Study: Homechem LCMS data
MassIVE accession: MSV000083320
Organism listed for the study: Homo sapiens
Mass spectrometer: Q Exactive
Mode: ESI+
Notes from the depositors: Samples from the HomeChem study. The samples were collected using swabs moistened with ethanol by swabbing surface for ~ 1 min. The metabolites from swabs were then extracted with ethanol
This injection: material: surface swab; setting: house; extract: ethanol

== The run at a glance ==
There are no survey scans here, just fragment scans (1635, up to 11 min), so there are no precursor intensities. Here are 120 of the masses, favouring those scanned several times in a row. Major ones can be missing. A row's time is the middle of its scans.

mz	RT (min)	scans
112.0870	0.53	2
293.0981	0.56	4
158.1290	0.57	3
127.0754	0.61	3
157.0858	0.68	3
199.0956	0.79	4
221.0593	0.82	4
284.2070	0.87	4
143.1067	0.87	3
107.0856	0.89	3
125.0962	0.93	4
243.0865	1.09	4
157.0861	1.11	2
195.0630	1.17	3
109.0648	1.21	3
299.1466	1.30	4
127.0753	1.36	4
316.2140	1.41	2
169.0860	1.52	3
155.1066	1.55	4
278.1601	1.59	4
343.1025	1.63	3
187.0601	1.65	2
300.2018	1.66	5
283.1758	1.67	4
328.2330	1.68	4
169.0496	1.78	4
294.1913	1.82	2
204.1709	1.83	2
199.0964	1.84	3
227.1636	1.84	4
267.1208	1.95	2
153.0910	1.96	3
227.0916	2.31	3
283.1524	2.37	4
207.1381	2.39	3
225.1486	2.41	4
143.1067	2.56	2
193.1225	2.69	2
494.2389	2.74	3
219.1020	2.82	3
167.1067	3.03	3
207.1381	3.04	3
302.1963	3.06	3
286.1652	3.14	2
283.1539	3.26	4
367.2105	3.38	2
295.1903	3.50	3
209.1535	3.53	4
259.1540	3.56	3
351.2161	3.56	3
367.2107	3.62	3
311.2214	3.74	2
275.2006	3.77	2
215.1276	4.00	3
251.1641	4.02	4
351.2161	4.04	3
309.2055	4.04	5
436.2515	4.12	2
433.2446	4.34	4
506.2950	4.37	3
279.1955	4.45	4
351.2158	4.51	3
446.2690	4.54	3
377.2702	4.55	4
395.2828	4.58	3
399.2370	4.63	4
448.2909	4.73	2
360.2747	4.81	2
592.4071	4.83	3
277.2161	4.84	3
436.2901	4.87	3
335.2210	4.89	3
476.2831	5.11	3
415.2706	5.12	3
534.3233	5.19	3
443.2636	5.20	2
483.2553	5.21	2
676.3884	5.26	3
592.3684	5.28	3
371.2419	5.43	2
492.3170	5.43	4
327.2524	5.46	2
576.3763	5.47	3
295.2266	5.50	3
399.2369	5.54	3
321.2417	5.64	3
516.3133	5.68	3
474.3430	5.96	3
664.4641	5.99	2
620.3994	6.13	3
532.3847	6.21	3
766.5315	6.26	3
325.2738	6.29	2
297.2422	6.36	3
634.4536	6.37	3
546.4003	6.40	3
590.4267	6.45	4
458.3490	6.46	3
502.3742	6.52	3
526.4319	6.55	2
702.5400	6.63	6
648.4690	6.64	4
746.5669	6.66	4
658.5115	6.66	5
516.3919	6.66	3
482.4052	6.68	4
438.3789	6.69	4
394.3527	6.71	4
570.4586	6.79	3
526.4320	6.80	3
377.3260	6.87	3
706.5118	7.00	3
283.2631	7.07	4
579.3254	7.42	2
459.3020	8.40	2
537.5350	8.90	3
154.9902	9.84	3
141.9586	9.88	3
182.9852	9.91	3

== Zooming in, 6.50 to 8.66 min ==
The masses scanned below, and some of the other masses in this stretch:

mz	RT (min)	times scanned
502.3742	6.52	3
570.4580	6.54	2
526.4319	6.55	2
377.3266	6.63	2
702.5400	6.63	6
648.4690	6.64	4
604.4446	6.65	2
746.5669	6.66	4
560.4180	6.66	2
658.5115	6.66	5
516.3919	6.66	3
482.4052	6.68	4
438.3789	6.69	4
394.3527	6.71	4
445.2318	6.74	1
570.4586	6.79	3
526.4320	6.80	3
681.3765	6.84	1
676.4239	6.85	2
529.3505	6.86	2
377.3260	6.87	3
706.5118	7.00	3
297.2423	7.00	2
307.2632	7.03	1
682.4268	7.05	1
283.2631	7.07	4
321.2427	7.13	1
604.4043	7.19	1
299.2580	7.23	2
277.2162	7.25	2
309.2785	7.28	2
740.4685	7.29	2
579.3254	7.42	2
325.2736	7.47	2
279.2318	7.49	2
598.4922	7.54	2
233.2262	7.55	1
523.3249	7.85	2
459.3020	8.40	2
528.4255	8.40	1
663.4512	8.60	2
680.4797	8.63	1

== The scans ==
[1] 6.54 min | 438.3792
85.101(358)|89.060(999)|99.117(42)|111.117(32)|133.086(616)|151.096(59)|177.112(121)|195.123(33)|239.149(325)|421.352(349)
C23H52NO6+; most likely C23H48O6 as [M+NH4]+. No structure assigned. Confidence 0.99.
Peaks:
- m/z 421.352 C23H49O6+
- m/z 239.149 C10H23O6+
- m/z 151.096 C6H15O4+
- m/z 99.117 C7H15+
- m/z 85.101 C6H13+

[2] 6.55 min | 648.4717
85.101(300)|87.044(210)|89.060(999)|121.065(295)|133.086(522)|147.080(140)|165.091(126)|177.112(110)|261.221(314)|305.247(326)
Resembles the [M+NH4]+ spectrum of Nonoxynol-9 (CCCCCCCCCc1ccc(OCCOCCOCCOCCOCCOCCOCCOCCOCCO)cc1, m/z 634.4525); the precursor differs by +CH2. So [M+NH4]+ of C34H62O10. Likely change: one more CH2 (methylated form or homolog). The scaffold is a hypothesis.
Peaks:
- m/z 305.247 C20H33O2+
- m/z 261.221 C18H29O+
- m/z 165.091 C10H13O2+
- m/z 147.080 C10H11O+
- m/z 121.065 C8H9O+
- m/z 87.044 C4H7O2+
- m/z 85.101 C6H13+

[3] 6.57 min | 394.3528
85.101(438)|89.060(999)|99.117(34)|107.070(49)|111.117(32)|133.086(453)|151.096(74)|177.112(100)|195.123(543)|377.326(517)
C21H48NO5+; most likely C21H44O5 as [M+NH4]+. No structure assigned. Confidence 0.99. Class: Organooxygen compounds.
Structure candidates for C21H44O5 [M+NH4]+, most likely first:
- 2-[2-[2-(2-tridecoxyethoxy)ethoxy]ethoxy]ethanol, CCCCCCCCCCCCCOCCOCCOCCOCCO: 39%
- 2-[2-[2-[2-(11-methyldodecoxy)ethoxy]ethoxy]ethoxy]ethanol, CC(C)CCCCCCCCCCOCCOCCOCCOCCO: 11%
- CCCCCCCCCC(C)CCOCCOCCOCCOCCO (in silico): 3%
- other: 47%
Peaks:
- m/z 377.326 C21H45O5+
- m/z 195.123 C8H19O5+
- m/z 151.096 C6H15O4+
- m/z 107.070 C4H11O3+
- m/z 85.101 C6H13+

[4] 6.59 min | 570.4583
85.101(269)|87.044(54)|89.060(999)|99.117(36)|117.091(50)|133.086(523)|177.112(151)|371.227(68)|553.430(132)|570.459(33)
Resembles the [M+NH4]+ spectrum of Polidocanol (CCCCCCCCCCCCOCCOCCOCCOCCOCCOCCOCCOCCOCCO, m/z 600.4681); the precursor differs by -CH2O. So [M+NH4]+ of C29H60O9. The formula is firmer than the structure.
Peaks:
- m/z 570.459 C29H64NO9+ (precursor)
- m/z 553.430 C29H61O9+
- m/z 371.227 C16H35O9+
- m/z 177.112 C8H17O4+
- m/z 133.086 C6H13O3+
- m/z 117.091 C6H13O2+
- m/z 99.117 C7H15+
- m/z 89.060 C4H9O2+
- m/z 87.044 C4H7O2+
- m/z 85.101 C6H13+

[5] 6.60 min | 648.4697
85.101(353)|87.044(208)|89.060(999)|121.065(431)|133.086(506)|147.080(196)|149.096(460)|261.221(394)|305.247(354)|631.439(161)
Level 3: related to the [M+NH4]+ ion of Nonoxynol-9, CCCCCCCCCc1ccc(OCCOCCOCCOCCOCCOCCOCCOCCOCCO)cc1, with +CH2 (+14.0157 Da). That gives C34H62O10 ([M+NH4]+). Likely change: one more CH2 (methylated form or homolog). The scaffold is a hypothesis.
Peaks:
- m/z 631.439 C34H63O10+
- m/z 305.247 C20H33O2+
- m/z 261.221 C18H29O+
- m/z 149.096 C10H13O+
- m/z 147.080 C10H11O+
- m/z 121.065 C8H9O+
- m/z 87.044 C4H7O2+
- m/z 85.101 C6H13+

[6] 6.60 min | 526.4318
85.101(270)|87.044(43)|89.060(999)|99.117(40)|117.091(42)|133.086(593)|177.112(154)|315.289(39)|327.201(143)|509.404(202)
C27H60NO8+; most likely C27H56O8 as [M+NH4]+. No structure assigned. Confidence 0.96. Class: Organooxygen compounds.
Structure candidates for C27H56O8 [M+NH4]+, most likely first:
- CCCCCCCCCCCCCOCCOCCOCCOCCOCCOCCOCCO: 19%
- CCCCCCCCCCCC(C)OCCOCCOCCOCCOCCOCCOCCO (in silico): 10%
- other: 71%
Peaks:
- m/z 509.404 C27H57O8+
- m/z 327.201 C14H31O8+
- m/z 117.091 C6H13O2+
- m/z 99.117 C7H15+
- m/z 87.044 C4H7O2+
- m/z 85.101 C6H13+

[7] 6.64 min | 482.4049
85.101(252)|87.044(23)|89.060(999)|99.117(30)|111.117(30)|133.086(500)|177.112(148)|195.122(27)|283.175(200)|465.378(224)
C25H56NO7+; most likely C25H52O7 as [M+NH4]+. No structure assigned. Confidence 0.99.
Peaks:
- m/z 465.378 C25H53O7+
- m/z 283.175 C12H27O7+
- m/z 85.101 C6H13+

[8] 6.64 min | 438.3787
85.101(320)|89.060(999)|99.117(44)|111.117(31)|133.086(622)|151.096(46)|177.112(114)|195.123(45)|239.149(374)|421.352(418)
C23H52NO6+; most likely C23H48O6 as [M+NH4]+. No structure assigned. Confidence 0.99. Class: Organooxygen compounds.
Peaks:
- m/z 421.352 C23H49O6+
- m/z 239.149 C10H23O6+
- m/z 195.123 C8H19O5+
- m/z 151.096 C6H15O4+
- m/z 99.117 C7H15+
- m/z 85.101 C6H13+

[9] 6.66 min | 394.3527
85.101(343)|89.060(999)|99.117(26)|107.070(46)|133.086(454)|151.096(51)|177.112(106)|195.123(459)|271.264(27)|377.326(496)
C21H48NO5+; most likely C21H44O5 as [M+NH4]+. No structure assigned. Confidence 0.93.
Structure candidates for C21H44O5 [M+NH4]+, most likely first:
- 2-[2-[2-(2-tridecoxyethoxy)ethoxy]ethoxy]ethanol, CCCCCCCCCCCCCOCCOCCOCCOCCO: 13%
- 2-[2-[2-(2-tridecan-7-yloxyethoxy)ethoxy]ethoxy]ethanol, CCCCCCC(CCCCCC)OCCOCCOCCOCCO: 6%
- CCCCCCCCCCCC(C)OCCOCCOCCOCCO (in silico): 4%
- other: 77%
Peaks:
- m/z 377.326 C21H45O5+
- m/z 195.123 C8H19O5+
- m/z 151.096 C6H15O4+
- m/z 107.070 C4H11O3+
- m/z 85.101 C6H13+

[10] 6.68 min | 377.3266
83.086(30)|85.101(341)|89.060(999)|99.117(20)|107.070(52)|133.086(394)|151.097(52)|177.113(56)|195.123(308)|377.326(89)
Elutes with scan 3, and the two masses fit one molecule, C21H44O5, as [M+NH4]+ there and [M+H]+ here. The ion is then C21H45O5+.
Peaks:
- m/z 377.326 C21H45O5+ (precursor)
- m/z 195.123 C8H19O5+
- m/z 151.097 C6H15O4+
- m/z 107.070 C4H11O3+
- m/z 85.101 C6H13+

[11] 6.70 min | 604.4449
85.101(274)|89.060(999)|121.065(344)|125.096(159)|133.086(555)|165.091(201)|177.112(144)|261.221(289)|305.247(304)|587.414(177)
C32H62NO9+; most likely C32H58O9 as [M+NH4]+. No structure assigned. Confidence 0.78.
Peaks:
- m/z 587.414 C32H59O9+
- m/z 305.247 C20H33O2+
- m/z 261.221 C18H29O+
- m/z 165.091 C10H13O2+
- m/z 121.065 C8H9O+
- m/z 85.101 C6H13+

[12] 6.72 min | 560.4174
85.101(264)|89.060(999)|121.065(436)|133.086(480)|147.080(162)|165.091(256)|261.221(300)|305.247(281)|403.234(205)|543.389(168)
C30H58NO8+; most likely C30H54O8 as [M+NH4]+. No structure assigned. Confidence 0.98.
Peaks:
- m/z 543.389 C30H55O8+
- m/z 305.247 C20H33O2+
- m/z 261.221 C18H29O+
- m/z 165.091 C10H13O2+
- m/z 147.080 C10H11O+
- m/z 121.065 C8H9O+
- m/z 85.101 C6H13+

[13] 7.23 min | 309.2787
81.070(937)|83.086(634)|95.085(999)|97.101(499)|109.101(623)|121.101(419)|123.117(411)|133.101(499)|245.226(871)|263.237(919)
Lipid FA 18:2 ethyl ester (C20H36O2, [M+H]+), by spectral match.
Peaks:
- m/z 263.237 C18H31O+
- m/z 245.226 C18H29+
- m/z 133.101 C10H13+
- m/z 123.117 C9H15+
- m/z 109.101 C8H13+
- m/z 97.101 C7H13+
- m/z 95.085 C7H11+
- m/z 83.086 C6H11+
- m/z 81.070 C6H9+

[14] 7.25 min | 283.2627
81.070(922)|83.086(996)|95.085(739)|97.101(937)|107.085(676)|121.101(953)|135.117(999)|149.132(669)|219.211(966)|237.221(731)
[M+H]+ of C18H34O2. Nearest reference: FA 18:1; the fit is partial.
Peaks:
- m/z 219.211 C16H27+
- m/z 149.132 C11H17+
- m/z 135.117 C10H15+
- m/z 107.085 C8H11+
- m/z 97.101 C7H13+
- m/z 95.085 C7H11+
- m/z 83.086 C6H11+
- m/z 81.070 C6H9+

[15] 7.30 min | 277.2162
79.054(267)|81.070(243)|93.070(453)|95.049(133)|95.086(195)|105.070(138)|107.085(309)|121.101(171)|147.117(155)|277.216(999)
Ion formula C18H29O2+; adduct and structure open. Confidence 1.00.
Peaks:
- m/z 277.216 C18H29O2+ (precursor)
- m/z 147.117 C11H15+
- m/z 107.085 C8H11+
- m/z 105.070 C8H9+
- m/z 95.086 C7H11+
- m/z 95.049 C6H7O+
- m/z 93.070 C7H9+
- m/z 81.070 C6H9+
- m/z 79.054 C6H7+

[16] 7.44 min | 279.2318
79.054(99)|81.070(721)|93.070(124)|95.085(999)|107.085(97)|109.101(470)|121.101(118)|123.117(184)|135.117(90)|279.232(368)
Level 3: C18H30O2 | [M+H]+ | FA 18:3 or isomer. Double-bond position and branching are not determined.
Peaks:
- m/z 279.232 C18H31O2+ (precursor)
- m/z 135.117 C10H15+
- m/z 123.117 C9H15+
- m/z 109.101 C8H13+
- m/z 107.085 C8H11+
- m/z 95.085 C7H11+
- m/z 93.070 C7H9+
- m/z 81.070 C6H9+
- m/z 79.054 C6H7+

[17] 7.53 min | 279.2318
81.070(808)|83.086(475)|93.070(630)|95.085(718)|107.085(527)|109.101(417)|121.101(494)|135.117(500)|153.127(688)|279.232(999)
Ion formula C18H31O2+; adduct and structure open. Confidence 1.00.
Peaks:
- m/z 279.232 C18H31O2+ (precursor)
- m/z 153.127 C10H17O+
- m/z 135.117 C10H15+
- m/z 109.101 C8H13+
- m/z 107.085 C8H11+
- m/z 95.085 C7H11+
- m/z 93.070 C7H9+
- m/z 83.086 C6H11+
- m/z 81.070 C6H9+

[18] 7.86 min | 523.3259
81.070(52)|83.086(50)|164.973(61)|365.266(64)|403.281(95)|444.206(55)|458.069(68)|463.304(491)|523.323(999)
C27H48NaO8+; most likely C27H48O8 as [M+Na]+. No structure assigned. Confidence 0.95.
Structure candidates for C27H48O8 [M+Na]+, most likely first:
- 2,3-diacetyloxypropyl 12-acetyloxyoctadecanoate, CCCCCCC(CCCCCCCCCCC(=O)OCC(COC(C)=O)OC(C)=O)OC(C)=O: 23%
- CCCCCCCC(CCCCCCCCCC(=O)OCC(COC(C)=O)OC(C)=O)OC(C)=O: 8%
- 2,3-diacetyloxypropyl 3-acetyloxyoctadecanoate, CCCCCCCCCCCCCCCC(CC(=O)OCC(COC(C)=O)OC(C)=O)OC(C)=O: 5%
- 1,3-diacetyloxypropan-2-yl 9-acetyloxyoctadecanoate, CCCCCCCCCC(CCCCCCCC(=O)OC(COC(C)=O)COC(C)=O)OC(C)=O: 5%
- 1,3-diacetyloxypropan-2-yl 10-acetyloxyoctadecanoate, CCCCCCCCC(CCCCCCCCC(=O)OC(COC(C)=O)COC(C)=O)OC(C)=O: 4%
- other: 55%
Peaks:
- m/z 523.323 C27H48NaO8+ (precursor)
- m/z 403.281 C23H40NaO4+
- m/z 365.266 C20H38NaO4+
- m/z 83.086 C6H11+
- m/z 81.070 C6H9+

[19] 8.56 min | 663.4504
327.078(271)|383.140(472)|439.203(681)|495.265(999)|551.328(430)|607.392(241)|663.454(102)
Ion formula C42H64O4P+; adduct and structure open. Confidence 1.00.
Peaks:
- m/z 663.454 C42H64O4P+ (precursor)
- m/z 607.392 C38H56O4P+
- m/z 551.328 C34H48O4P+
- m/z 495.265 C30H40O4P+
- m/z 439.203 C26H32O4P+
- m/z 383.140 C22H24O4P+
- m/z 327.078 C18H16O4P+

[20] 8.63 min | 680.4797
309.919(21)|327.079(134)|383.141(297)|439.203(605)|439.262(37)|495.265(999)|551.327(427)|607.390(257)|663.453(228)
Likely Tris(2,4-di-tert-butylphenyl)phosphate, CC(C)(C)c1ccc(OP(=O)(Oc2ccc(C(C)(C)C)cc2C(C)(C)C)Oc2ccc(C(C)(C)C)cc2C(C)(C)C)c(C(C)(C)C)c1 (C42H63O4P, [M+NH4]+). Confidence 0.84. Class: Organic phosphoric acids and derivatives.
Structure candidates for C42H63O4P [M+NH4]+, most likely first:
- Tris(2,4-di-tert-butylphenyl)phosphate, CC(C)(C)c1ccc(OP(=O)(Oc2ccc(C(C)(C)C)cc2C(C)(C)C)Oc2ccc(C(C)(C)C)cc2C(C)(C)C)c(C(C)(C)C)c1: 84%
- other: 16%
Peaks:
- m/z 663.453 C42H64O4P+
- m/z 607.390 C38H56O4P+
- m/z 551.327 C34H48O4P+
- m/z 495.265 C30H40O4P+
- m/z 439.203 C26H32O4P+
- m/z 383.141 C22H24O4P+
- m/z 327.079 C18H16O4P+

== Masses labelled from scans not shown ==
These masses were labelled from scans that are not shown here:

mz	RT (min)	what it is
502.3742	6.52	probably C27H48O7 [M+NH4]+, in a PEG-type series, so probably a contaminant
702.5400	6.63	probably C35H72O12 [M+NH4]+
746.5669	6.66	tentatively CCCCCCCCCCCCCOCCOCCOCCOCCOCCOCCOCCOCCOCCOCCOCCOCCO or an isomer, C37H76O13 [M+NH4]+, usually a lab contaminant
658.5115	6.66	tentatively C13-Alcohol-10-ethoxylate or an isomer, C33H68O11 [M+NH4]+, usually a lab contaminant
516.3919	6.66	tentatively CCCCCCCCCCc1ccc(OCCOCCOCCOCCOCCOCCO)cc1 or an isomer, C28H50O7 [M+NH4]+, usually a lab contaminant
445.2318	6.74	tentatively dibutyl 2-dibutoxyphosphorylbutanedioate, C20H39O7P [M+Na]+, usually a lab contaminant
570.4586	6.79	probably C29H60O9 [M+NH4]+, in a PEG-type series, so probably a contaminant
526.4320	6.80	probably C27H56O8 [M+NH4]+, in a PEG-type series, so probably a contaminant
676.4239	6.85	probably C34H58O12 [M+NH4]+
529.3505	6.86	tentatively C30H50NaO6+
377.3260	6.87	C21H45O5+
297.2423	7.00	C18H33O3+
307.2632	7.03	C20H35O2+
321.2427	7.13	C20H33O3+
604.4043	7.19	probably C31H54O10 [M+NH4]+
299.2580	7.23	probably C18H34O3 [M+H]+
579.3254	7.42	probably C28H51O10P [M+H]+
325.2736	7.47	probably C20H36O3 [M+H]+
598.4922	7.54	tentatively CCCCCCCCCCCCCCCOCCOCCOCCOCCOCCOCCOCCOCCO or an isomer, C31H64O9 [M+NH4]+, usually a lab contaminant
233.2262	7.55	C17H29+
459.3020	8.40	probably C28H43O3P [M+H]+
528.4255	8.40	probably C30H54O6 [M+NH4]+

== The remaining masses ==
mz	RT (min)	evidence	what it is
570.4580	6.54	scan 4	probably C29H60O9 [M+NH4]+, in a PEG-type series, so probably a contaminant
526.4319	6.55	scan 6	probably C27H56O8 [M+NH4]+, in a PEG-type series, so probably a contaminant
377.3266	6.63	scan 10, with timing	probably [M+H]+ of the molecule that gives 394.3527 (C21H44O5), in a PEG-type series, so probably a contaminant
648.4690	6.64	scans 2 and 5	probably C34H62O10 [M+NH4]+, in a PEG-type series, so probably a contaminant
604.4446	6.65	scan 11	probably C32H58O9 [M+NH4]+, in a PEG-type series, so probably a contaminant
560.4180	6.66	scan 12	probably C30H54O8 [M+NH4]+, in a PEG-type series, so probably a contaminant
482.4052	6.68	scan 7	probably C25H52O7 [M+NH4]+, in a PEG-type series, so probably a contaminant
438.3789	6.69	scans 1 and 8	probably C23H48O6 [M+NH4]+, in a PEG-type series, so probably a contaminant
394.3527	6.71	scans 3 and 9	probably C21H44O5 [M+NH4]+, in a PEG-type series, so probably a contaminant
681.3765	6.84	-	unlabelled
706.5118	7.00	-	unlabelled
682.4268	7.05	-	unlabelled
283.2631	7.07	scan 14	tentatively FA 18:1 or an isomer, C18H34O2 [M+H]+
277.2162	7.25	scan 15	C18H29O2+
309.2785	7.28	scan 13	putatively FA 18:2 ethyl ester, C20H36O2 [M+H]+
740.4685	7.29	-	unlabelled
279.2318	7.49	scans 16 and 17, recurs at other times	tentatively FA 18:3 or an isomer, C18H30O2 [M+H]+ (perhaps background, or a peak's tail)
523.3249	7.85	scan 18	probably C27H48O8 [M+Na]+
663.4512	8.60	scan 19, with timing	probably [M+H]+ of the molecule that gives 680.4797 (likely Tris(2,4-di-tert-butylphenyl)phosphate), usually a lab contaminant
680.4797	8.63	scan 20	likely Tris(2,4-di-tert-butylphenyl)phosphate, C42H63O4P [M+NH4]+, usually a lab contaminant

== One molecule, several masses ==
- At 6.71 min, 2 masses probably come from one molecule, C21H44O5, in a PEG-type series, so probably a contaminant: 394.3527 [M+NH4]+ and 377.3266 [M+H]+.
- At 8.63 min, 2 masses probably come from one molecule, likely Tris(2,4-di-tert-butylphenyl)phosphate (C42H63O4P), usually a lab contaminant: 680.4797 [M+NH4]+ and 663.4512 [M+H]+.